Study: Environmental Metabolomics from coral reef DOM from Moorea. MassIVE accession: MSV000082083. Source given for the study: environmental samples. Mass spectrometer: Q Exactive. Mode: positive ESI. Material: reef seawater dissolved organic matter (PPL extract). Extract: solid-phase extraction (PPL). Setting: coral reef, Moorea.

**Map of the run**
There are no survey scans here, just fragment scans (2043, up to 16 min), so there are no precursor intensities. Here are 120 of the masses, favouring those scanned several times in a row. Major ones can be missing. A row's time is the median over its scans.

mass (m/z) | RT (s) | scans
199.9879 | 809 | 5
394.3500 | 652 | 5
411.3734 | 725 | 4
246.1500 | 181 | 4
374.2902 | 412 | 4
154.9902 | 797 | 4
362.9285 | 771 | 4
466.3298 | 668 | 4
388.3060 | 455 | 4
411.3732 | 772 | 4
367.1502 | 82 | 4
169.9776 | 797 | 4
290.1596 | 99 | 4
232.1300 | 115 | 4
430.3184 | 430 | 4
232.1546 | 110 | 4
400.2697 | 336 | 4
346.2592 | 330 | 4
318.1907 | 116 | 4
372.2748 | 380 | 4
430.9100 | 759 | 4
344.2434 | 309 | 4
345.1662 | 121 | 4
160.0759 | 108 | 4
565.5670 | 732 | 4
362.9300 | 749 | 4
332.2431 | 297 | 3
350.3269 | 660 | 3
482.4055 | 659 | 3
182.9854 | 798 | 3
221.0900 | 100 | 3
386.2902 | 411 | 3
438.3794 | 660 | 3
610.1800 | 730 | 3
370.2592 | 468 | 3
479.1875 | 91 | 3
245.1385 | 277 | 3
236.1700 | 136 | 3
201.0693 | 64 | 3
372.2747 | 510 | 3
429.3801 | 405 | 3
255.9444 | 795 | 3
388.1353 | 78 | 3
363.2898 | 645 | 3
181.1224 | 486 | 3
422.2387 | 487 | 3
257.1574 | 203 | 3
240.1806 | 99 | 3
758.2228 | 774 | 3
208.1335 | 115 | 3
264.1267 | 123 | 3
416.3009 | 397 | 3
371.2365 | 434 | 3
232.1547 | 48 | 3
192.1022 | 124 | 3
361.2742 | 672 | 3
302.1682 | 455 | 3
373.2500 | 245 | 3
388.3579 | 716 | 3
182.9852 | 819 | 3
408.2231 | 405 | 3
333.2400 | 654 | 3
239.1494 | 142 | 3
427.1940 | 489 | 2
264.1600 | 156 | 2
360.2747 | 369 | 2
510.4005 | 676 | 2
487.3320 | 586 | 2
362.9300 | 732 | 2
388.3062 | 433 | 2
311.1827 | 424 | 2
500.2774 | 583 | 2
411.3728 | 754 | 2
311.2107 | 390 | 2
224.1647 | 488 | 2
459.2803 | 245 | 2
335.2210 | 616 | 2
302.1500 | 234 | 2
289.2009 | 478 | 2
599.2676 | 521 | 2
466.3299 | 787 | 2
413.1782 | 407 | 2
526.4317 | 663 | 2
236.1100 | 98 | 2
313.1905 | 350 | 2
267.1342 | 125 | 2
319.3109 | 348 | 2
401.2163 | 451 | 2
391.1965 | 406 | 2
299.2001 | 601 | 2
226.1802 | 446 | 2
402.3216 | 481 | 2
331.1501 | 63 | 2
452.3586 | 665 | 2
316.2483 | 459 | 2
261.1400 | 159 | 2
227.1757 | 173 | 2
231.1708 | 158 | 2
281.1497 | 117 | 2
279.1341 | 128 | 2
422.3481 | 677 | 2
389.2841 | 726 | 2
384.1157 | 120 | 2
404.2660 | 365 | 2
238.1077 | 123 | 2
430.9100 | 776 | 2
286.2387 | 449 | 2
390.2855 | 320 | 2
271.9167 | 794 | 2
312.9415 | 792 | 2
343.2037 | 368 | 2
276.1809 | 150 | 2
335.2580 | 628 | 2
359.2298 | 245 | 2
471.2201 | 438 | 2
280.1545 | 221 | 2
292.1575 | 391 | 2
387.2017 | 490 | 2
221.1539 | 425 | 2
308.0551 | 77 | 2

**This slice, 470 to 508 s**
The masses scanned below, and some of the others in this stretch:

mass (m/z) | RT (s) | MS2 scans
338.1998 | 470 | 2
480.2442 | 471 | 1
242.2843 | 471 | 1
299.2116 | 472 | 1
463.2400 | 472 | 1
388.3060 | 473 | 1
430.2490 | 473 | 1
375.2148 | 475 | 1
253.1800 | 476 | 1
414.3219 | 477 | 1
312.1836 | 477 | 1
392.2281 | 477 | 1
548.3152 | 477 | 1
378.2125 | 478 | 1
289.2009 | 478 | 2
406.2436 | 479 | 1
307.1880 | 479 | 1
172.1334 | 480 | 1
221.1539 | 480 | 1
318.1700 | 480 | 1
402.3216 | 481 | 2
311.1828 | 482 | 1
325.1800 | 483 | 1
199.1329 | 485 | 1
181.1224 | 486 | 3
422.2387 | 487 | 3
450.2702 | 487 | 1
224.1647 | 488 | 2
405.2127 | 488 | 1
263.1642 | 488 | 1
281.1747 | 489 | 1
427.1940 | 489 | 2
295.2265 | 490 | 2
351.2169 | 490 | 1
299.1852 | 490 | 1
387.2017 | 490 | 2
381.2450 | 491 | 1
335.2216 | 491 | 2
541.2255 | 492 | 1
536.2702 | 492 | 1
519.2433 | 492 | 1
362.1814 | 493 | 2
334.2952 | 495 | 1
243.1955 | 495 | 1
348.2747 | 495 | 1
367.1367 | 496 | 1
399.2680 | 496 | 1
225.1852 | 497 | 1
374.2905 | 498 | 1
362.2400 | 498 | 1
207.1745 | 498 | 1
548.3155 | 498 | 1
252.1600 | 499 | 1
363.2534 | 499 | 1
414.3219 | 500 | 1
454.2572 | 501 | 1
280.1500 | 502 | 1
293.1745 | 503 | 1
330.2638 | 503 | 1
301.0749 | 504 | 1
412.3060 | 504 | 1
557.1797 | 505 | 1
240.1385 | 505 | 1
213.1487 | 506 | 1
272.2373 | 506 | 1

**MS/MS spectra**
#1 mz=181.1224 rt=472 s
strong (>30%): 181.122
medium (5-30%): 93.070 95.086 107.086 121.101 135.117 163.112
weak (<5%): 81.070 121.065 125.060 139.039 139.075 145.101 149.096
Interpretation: [M+H]+ of Dihydroactinidiolide (C11H16O2); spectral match. CC1(C)CCCC2(C)OC(=O)C=C12.
Peaks:
- 181.122: C11H17O2+ precursor
- 163.112: C11H15O+
- 145.101: C11H13+
- 139.075: C8H11O2+
- 135.117: C10H15+
- 125.060: C7H9O2+
- 121.101: C9H13+
- 121.065: C8H9O+
- 107.086: C8H11+
- 95.086: C7H11+
- 93.070: C7H9+
- 81.070: C6H9+

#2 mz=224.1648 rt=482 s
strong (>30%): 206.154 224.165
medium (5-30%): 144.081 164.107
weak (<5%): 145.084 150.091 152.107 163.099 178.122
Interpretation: C13H22NO2+; most likely C13H21NO2 as [M+H]+. No structure assigned.
Peaks:
- 224.165: C13H22NO2+ precursor
- 206.154: C13H20NO+
- 178.122: C11H16NO+
- 164.107: C10H14NO+
- 152.107: C9H14NO+
- 150.091: C9H12NO+
- 144.081: C10H10N+

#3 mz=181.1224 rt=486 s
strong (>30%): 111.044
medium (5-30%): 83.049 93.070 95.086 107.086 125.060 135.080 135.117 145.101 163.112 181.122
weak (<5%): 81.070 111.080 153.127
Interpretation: Ion formula C11H17O2+; adduct and structure open.
Peaks:
- 181.122: C11H17O2+ precursor
- 163.112: C11H15O+
- 153.127: C10H17O+
- 145.101: C11H13+
- 135.117: C10H15+
- 135.080: C9H11O+
- 125.060: C7H9O2+
- 111.080: C7H11O+
- 111.044: C6H7O2+
- 107.086: C8H11+
- 95.086: C7H11+
- 93.070: C7H9+
- 83.049: C5H7O+
- 81.070: C6H9+

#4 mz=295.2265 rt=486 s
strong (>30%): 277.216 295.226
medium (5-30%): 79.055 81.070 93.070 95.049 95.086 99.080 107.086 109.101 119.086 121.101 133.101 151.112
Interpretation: Ion formula C18H31O3+; adduct and structure open.
Peaks:
- 295.226: C18H31O3+ precursor
- 277.216: C18H29O2+
- 151.112: C10H15O+
- 133.101: C10H13+
- 121.101: C9H13+
- 119.086: C9H11+
- 109.101: C8H13+
- 107.086: C8H11+
- 99.080: C6H11O+
- 95.086: C7H11+
- 95.049: C6H7O+
- 93.070: C7H9+
- 81.070: C6H9+
- 79.055: C6H7+

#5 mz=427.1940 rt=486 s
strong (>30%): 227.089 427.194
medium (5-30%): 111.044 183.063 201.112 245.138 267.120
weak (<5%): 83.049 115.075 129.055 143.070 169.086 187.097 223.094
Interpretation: C19H32NaO9+; most likely C19H32O9 as [M+Na]+. No structure assigned.
Peaks:
- 427.194: C19H32NaO9+ precursor
- 267.120: C12H20NaO5+
- 245.138: C12H21O5+
- 227.089: C9H16NaO5+
- 223.094: C10H16NaO4+
- 201.112: C10H17O4+
- 187.097: C9H15O4+
- 183.063: C7H12NaO4+
- 169.086: C9H13O3+
- 143.070: C7H11O3+
- 129.055: C6H9O3+
- 115.075: C6H11O2+
- 111.044: C6H7O2+
- 83.049: C5H7O+

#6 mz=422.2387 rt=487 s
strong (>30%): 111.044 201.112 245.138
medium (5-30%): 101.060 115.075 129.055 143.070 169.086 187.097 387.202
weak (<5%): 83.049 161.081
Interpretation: Comes out with scan 5, and together they fit one molecule, C19H32O9, as [M+Na]+ there and [M+NH4]+ here. The ion is then C19H36NO9+.
Peaks:
- 387.202: C19H31O8+
- 245.138: C12H21O5+
- 201.112: C10H17O4+
- 187.097: C9H15O4+
- 169.086: C9H13O3+
- 161.081: C7H13O4+
- 143.070: C7H11O3+
- 129.055: C6H9O3+
- 115.075: C6H11O2+
- 111.044: C6H7O2+
- 101.060: C5H9O2+
- 83.049: C5H7O+

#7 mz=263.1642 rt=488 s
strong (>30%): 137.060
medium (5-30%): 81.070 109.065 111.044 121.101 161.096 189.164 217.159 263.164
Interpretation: Ion formula C16H23O3+; adduct and structure open.
Peaks:
- 263.164: C16H23O3+ precursor
- 217.159: C15H21O+
- 189.164: C14H21+
- 161.096: C11H13O+
- 137.060: C8H9O2+
- 121.101: C9H13+
- 111.044: C6H7O2+
- 109.065: C7H9O+
- 81.070: C6H9+

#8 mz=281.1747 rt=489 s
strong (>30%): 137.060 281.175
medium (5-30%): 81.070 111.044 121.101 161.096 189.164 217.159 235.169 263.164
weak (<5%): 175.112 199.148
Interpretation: Ion formula C16H25O4+; adduct and structure open.
Peaks:
- 281.175: C16H25O4+ precursor
- 263.164: C16H23O3+
- 235.169: C15H23O2+
- 217.159: C15H21O+
- 199.148: C15H19+
- 189.164: C14H21+
- 175.112: C12H15O+
- 161.096: C11H13O+
- 137.060: C8H9O2+
- 121.101: C9H13+
- 111.044: C6H7O2+
- 81.070: C6H9+

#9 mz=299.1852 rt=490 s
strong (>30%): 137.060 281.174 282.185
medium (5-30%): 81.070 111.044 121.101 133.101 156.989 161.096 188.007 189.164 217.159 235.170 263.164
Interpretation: C16H27O5+; most likely C16H26O5 as [M+H]+. No structure assigned.
Peaks:
- 281.174: C16H25O4+
- 263.164: C16H23O3+
- 235.170: C15H23O2+
- 217.159: C15H21O+
- 189.164: C14H21+
- 161.096: C11H13O+
- 137.060: C8H9O2+
- 133.101: C10H13+
- 121.101: C9H13+
- 111.044: C6H7O2+
- 81.070: C6H9+

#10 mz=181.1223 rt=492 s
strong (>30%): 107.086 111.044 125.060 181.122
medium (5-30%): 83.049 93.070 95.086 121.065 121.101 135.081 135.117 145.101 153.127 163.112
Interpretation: C11H17O2+; most likely C11H16O2 as [M+H]+. No structure assigned.
Peaks:
- 181.122: C11H17O2+ precursor
- 163.112: C11H15O+
- 153.127: C10H17O+
- 145.101: C11H13+
- 135.117: C10H15+
- 135.081: C9H11O+
- 125.060: C7H9O2+
- 121.101: C9H13+
- 121.065: C8H9O+
- 111.044: C6H7O2+
- 107.086: C8H11+
- 95.086: C7H11+
- 93.070: C7H9+
- 83.049: C5H7O+

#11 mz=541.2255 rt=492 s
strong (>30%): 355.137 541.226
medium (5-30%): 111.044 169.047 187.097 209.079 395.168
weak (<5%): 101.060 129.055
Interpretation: C24H38NaO12+; most likely C24H38O12 as [M+Na]+. No structure assigned. Likely class: Carboxylic acids and derivatives.
Peaks:
- 541.226: C24H38NaO12+ precursor
- 395.168: C18H28NaO8+
- 355.137: C15H24NaO8+
- 209.079: C9H14NaO4+
- 187.097: C9H15O4+
- 169.047: C6H10NaO4+
- 129.055: C6H9O3+
- 111.044: C6H7O2+
- 101.060: C5H9O2+

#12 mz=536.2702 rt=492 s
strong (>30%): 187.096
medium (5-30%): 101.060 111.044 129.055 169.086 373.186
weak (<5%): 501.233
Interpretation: Appears at about the same time as scan 11, and the two masses fit one molecule, C24H38O12, as [M+Na]+ there and [M+NH4]+ here. The ion is then C24H42NO12+.
Peaks:
- 501.233: C24H37O11+
- 373.186: C18H29O8+
- 187.096: C9H15O4+
- 169.086: C9H13O3+
- 129.055: C6H9O3+
- 111.044: C6H7O2+
- 101.060: C5H9O2+

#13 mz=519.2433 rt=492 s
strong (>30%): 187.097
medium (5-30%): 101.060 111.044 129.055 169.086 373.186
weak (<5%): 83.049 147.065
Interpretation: Appears at about the same time as scan 11, and together they fit one molecule, C24H38O12, as [M+Na]+ there and [M+H]+ here. So this ion is probably C24H39O12+.
Peaks:
- 373.186: C18H29O8+
- 187.097: C9H15O4+
- 169.086: C9H13O3+
- 147.065: C6H11O4+
- 129.055: C6H9O3+
- 111.044: C6H7O2+
- 101.060: C5H9O2+
- 83.049: C5H7O+

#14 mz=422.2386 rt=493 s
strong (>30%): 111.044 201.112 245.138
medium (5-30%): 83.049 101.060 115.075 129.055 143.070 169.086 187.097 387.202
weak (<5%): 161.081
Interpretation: Comes out with scan 5, and together they fit one molecule, C19H32O9, as [M+Na]+ there and [M+NH4]+ here. The ion is then C19H36NO9+.
Peaks:
- 387.202: C19H31O8+
- 245.138: C12H21O5+
- 201.112: C10H17O4+
- 187.097: C9H15O4+
- 169.086: C9H13O3+
- 161.081: C7H13O4+
- 143.070: C7H11O3+
- 129.055: C6H9O3+
- 115.075: C6H11O2+
- 111.044: C6H7O2+
- 101.060: C5H9O2+
- 83.049: C5H7O+

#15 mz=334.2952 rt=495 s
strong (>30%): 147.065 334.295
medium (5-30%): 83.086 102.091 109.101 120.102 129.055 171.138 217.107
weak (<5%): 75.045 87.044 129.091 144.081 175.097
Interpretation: Best ion formula, uncertain: C18H40NO4+.
Peaks:
- 334.295: C18H40NO4+ precursor
- 175.097: C8H15O4+
- 171.138: C10H19O2+
- 147.065: C6H11O4+
- 129.091: C7H13O2+
- 129.055: C6H9O3+
- 120.102: C5H14NO2+
- 109.101: C8H13+
- 102.091: C5H12NO+
- 87.044: C4H7O2+
- 83.086: C6H11+
- 75.045: C3H7O2+
Ranked candidates for C18H36O4 [M+NH4]+:
- 9,18-dihydroxyoctadecanoic acid, O=C(O)CCCCCCCC(O)CCCCCCCCCO: 13%
- 10,18-dihydroxyoctadecanoic acid, O=C(O)CCCCCCCCC(O)CCCCCCCCO: 6%
- other: 81%

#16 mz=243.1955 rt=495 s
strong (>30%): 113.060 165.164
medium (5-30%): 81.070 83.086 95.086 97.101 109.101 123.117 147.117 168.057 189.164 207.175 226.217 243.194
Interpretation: Ion formula C14H27O3+; adduct and structure open.
Peaks:
- 243.194: C14H27O3+ precursor
- 207.175: C14H23O+
- 189.164: C14H21+
- 165.164: C12H21+
- 147.117: C11H15+
- 123.117: C9H15+
- 113.060: C6H9O2+
- 109.101: C8H13+
- 97.101: C7H13+
- 95.086: C7H11+
- 83.086: C6H11+
- 81.070: C6H9+

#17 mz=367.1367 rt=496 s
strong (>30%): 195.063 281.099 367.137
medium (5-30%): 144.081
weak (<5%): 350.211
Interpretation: Ion formula C16H24NaO8+; adduct and structure open.
Peaks:
- 367.137: C16H24NaO8+ precursor
- 281.099: C12H18NaO6+
- 195.063: C8H12NaO4+

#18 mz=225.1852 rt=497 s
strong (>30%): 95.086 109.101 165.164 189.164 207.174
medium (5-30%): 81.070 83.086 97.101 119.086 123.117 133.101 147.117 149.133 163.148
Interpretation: Ion formula C14H25O2+; adduct and structure open.
Peaks:
- 207.174: C14H23O+
- 189.164: C14H21+
- 165.164: C12H21+
- 163.148: C12H19+
- 149.133: C11H17+
- 147.117: C11H15+
- 123.117: C9H15+
- 119.086: C9H11+
- 109.101: C8H13+
- 97.101: C7H13+
- 95.086: C7H11+
- 83.086: C6H11+
- 81.070: C6H9+

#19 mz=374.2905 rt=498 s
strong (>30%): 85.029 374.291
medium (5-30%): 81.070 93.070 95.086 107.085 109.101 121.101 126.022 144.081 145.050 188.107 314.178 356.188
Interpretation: acylcarnitine; CAR 13:0;O; C20H39NO5; [M+H]+. The places of the oxygens and of any double bond are not determined.
Peaks:
- 374.291: C20H40NO5+ precursor
- 188.107: C12H14NO+
- 145.050: C6H9O4+
- 144.081: C10H10N+
- 121.101: C9H13+
- 109.101: C8H13+
- 107.085: C8H11+
- 95.086: C7H11+
- 93.070: C7H9+
- 85.029: C4H5O2+
- 81.070: C6H9+

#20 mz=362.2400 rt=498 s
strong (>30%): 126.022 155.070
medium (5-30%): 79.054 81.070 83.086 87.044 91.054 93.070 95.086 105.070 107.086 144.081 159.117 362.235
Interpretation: Low-mass fragments fit 159.117 C12H15+, 155.070 C8H11O3+, 144.081 C10H10N+, 107.086 C8H11+, 105.070 C8H9+, 95.086 C7H11+, 93.070 C7H9+, 91.054 C7H7+, 87.044 C4H7O2+, 83.086 C6H11+, 81.070 C6H9+, 79.054 C6H7+.

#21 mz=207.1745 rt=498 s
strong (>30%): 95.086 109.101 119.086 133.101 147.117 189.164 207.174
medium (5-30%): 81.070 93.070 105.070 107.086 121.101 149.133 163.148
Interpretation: Ion formula C14H23O+; adduct and structure open.
Peaks:
- 207.174: C14H23O+ precursor
- 189.164: C14H21+
- 163.148: C12H19+
- 149.133: C11H17+
- 147.117: C11H15+
- 133.101: C10H13+
- 121.101: C9H13+
- 119.086: C9H11+
- 109.101: C8H13+
- 107.086: C8H11+
- 105.070: C8H9+
- 95.086: C7H11+
- 93.070: C7H9+
- 81.070: C6H9+

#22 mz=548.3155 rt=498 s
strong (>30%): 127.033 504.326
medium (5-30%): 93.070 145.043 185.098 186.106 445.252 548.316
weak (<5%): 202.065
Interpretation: Formula candidates: C29H46N3O5S+, score 0.34. Precursor loses CO2 to 504.326. Low-mass fragments fit 93.070 C7H9+.

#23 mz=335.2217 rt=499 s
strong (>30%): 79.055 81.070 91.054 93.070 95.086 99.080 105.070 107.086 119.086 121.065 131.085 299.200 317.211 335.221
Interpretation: C20H31O4+; most likely C20H30O4 as [M+H]+. No structure assigned.
Peaks:
- 335.221: C20H31O4+ precursor
- 317.211: C20H29O3+
- 299.200: C20H27O2+
- 131.085: C10H11+
- 121.065: C8H9O+
- 119.086: C9H11+
- 107.086: C8H11+
- 105.070: C8H9+
- 99.080: C6H11O+
- 95.086: C7H11+
- 93.070: C7H9+
- 91.054: C7H7+
- 81.070: C6H9+
- 79.055: C6H7+

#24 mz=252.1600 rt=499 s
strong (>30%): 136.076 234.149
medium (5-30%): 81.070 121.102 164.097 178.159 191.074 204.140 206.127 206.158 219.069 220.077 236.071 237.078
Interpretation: Best ion formula, uncertain: C14H22NO3+.
Peaks:
- 234.149: C14H20NO2+
- 178.159: C12H20N+
- 136.076: C8H10NO+
- 121.102: C9H13+
- 81.070: C6H9+

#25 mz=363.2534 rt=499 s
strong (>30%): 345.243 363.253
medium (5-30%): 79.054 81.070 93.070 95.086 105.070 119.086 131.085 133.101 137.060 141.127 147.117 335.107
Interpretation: Ion formula C22H35O4+; adduct and structure open.
Peaks:
- 363.253: C22H35O4+ precursor
- 345.243: C22H33O3+
- 147.117: C11H15+
- 141.127: C9H17O+
- 137.060: C8H9O2+
- 133.101: C10H13+
- 131.085: C10H11+
- 119.086: C9H11+
- 105.070: C8H9+
- 95.086: C7H11+
- 93.070: C7H9+
- 81.070: C6H9+
- 79.054: C6H7+

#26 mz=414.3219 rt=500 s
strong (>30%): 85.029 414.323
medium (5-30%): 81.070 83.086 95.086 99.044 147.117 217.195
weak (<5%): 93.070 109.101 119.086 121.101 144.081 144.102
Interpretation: CAR 16:1;O, C23H43NO5, [M+H]+; acylcarnitine by its class-specific fragments.
Peaks:
- 414.323: C23H44NO5+ precursor
- 217.195: C16H25+
- 147.117: C11H15+
- 144.102: C7H14NO2+
- 144.081: C10H10N+
- 121.101: C9H13+
- 119.086: C9H11+
- 109.101: C8H13+
- 99.044: C5H7O2+
- 95.086: C7H11+
- 93.070: C7H9+
- 85.029: C4H5O2+
- 83.086: C6H11+
- 81.070: C6H9+

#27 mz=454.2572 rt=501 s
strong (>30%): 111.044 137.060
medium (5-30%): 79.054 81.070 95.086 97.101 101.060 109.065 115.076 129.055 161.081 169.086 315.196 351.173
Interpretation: Formula candidates: C20H41NO8P+, score 0.28; C27H36NO5+, score 0.12. Low-mass fragments fit 129.055 C6H9O3+, 115.076 C6H11O2+, 111.044 C6H7O2+, 109.065 C7H9O+, 101.060 C5H9O2+, 97.101 C7H13+, 95.086 C7H11+, 81.070 C6H9+, 79.054 C6H7+.

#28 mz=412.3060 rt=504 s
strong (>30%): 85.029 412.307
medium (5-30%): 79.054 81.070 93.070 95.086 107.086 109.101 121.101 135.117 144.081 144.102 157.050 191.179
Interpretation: CAR 16:2;O, C23H41NO5, [M+H]+; acylcarnitine by its class-specific fragments.
Peaks:
- 412.307: C23H42NO5+ precursor
- 191.179: C14H23+
- 157.050: C7H9O4+
- 144.102: C7H14NO2+
- 144.081: C10H10N+
- 135.117: C10H15+
- 121.101: C9H13+
- 109.101: C8H13+
- 107.086: C8H11+
- 95.086: C7H11+
- 93.070: C7H9+
- 85.029: C4H5O2+
- 81.070: C6H9+
- 79.054: C6H7+

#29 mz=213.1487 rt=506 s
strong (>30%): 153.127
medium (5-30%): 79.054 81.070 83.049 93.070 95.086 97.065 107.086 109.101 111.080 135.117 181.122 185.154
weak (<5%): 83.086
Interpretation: Ion formula C12H21O3+; adduct and structure open.
Peaks:
- 185.154: C11H21O2+
- 181.122: C11H17O2+
- 153.127: C10H17O+
- 135.117: C10H15+
- 111.080: C7H11O+
- 109.101: C8H13+
- 107.086: C8H11+
- 97.065: C6H9O+
- 95.086: C7H11+
- 93.070: C7H9+
- 83.086: C6H11+
- 83.049: C5H7O+
- 81.070: C6H9+
- 79.054: C6H7+

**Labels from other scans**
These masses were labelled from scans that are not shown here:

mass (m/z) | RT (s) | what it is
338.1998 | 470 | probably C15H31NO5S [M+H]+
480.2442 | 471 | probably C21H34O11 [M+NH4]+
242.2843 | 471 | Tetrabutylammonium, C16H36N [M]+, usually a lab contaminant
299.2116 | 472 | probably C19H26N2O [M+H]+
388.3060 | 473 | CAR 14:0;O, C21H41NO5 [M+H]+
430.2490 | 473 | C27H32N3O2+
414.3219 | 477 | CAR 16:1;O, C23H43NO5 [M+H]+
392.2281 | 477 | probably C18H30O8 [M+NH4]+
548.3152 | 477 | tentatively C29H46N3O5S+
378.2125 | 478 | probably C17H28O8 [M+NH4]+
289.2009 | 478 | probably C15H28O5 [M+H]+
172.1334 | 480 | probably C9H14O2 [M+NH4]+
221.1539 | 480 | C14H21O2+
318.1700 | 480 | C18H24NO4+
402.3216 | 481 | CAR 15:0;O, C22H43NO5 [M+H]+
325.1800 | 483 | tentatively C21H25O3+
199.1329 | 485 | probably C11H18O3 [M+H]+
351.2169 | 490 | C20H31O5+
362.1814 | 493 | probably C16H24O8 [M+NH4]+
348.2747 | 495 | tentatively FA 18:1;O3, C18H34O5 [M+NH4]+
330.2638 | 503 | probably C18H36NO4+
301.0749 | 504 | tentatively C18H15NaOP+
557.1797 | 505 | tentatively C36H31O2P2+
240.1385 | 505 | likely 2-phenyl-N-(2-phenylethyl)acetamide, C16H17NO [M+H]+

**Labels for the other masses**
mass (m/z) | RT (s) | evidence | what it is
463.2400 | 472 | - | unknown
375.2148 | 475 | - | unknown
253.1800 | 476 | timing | probably [M+H-2H2O]+ of the molecule that gives 289.2009 (C15H28O5)
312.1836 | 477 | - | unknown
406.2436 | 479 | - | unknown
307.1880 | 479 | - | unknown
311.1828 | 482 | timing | probably [M+Na]+ of the molecule that gives 289.2009 (C15H28O5)
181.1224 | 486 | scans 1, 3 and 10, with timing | putatively Dihydroactinidiolide, C11H16O2 [M+H]+, though it may just be [M+H-H2O]+ of the molecule that gives 199.1329 (C11H18O3)
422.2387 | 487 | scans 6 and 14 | probably C19H32O9 [M+NH4]+
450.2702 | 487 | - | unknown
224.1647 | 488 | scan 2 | probably C13H21NO2 [M+H]+
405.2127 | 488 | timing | probably [M+H]+ of the molecule that gives 422.2387 (C19H32O9)
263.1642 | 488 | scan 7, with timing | probably [M+H-2H2O]+ of the molecule that gives 299.1852 (C16H26O5)
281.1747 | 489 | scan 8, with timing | probably [M+H-H2O]+ of the molecule that gives 299.1852 (C16H26O5)
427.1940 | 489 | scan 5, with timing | probably [M+Na]+ of the molecule that gives 422.2387 (C19H32O9)
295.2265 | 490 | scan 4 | C18H31O3+
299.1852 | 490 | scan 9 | probably C16H26O5 [M+H]+
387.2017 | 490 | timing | probably [M+H-H2O]+ of the molecule that gives 422.2387 (C19H32O9)
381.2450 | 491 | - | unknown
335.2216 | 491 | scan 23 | probably C20H30O4 [M+H]+
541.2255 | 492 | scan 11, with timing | probably [M+Na]+ of the molecule that gives 536.2702 (C24H38O12)
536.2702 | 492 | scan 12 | probably C24H38O12 [M+NH4]+
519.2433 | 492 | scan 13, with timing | probably [M+H]+ of the molecule that gives 536.2702 (C24H38O12)
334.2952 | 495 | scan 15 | tentatively C18H40NO4+
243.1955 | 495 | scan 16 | C14H27O3+
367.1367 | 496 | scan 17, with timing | probably [M+Na]+ of the molecule that gives 362.1814 (C16H24O8)
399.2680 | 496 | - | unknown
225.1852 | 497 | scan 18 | C14H25O2+
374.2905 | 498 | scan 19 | CAR 13:0;O, C20H39NO5 [M+H]+
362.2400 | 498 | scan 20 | unknown
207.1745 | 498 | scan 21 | C14H23O+
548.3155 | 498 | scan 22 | unknown
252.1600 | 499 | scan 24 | tentatively C14H22NO3+
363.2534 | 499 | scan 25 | C22H35O4+
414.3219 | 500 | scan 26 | CAR 16:1;O, C23H43NO5 [M+H]+
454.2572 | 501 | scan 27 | unknown
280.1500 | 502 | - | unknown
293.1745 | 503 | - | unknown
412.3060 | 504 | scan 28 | CAR 16:2;O, C23H41NO5 [M+H]+
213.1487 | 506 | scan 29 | C12H21O3+
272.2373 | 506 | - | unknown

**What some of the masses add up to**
- At 478 s, 3 masses probably come from one molecule, C15H28O5: 289.2009 [M+H]+, 311.1828 [M+Na]+ and 253.1800 [M+H-2H2O]+.
- At 487 s, 4 masses probably come from one molecule, C19H32O9: 422.2387 [M+NH4]+, 405.2127 [M+H]+, 427.1940 [M+Na]+ and 387.2017 [M+H-H2O]+.
- At 490 s, 3 masses probably come from one molecule, C16H26O5: 299.1852 [M+H]+, 281.1747 [M+H-H2O]+ and 263.1642 [M+H-2H2O]+.
- At 492 s, 3 masses probably come from one molecule, C24H38O12: 536.2702 [M+NH4]+, 519.2433 [M+H]+ and 541.2255 [M+Na]+.
- At 493 s, 2 masses probably come from one molecule, C16H24O8: 362.1814 [M+NH4]+ and 367.1367 [M+Na]+.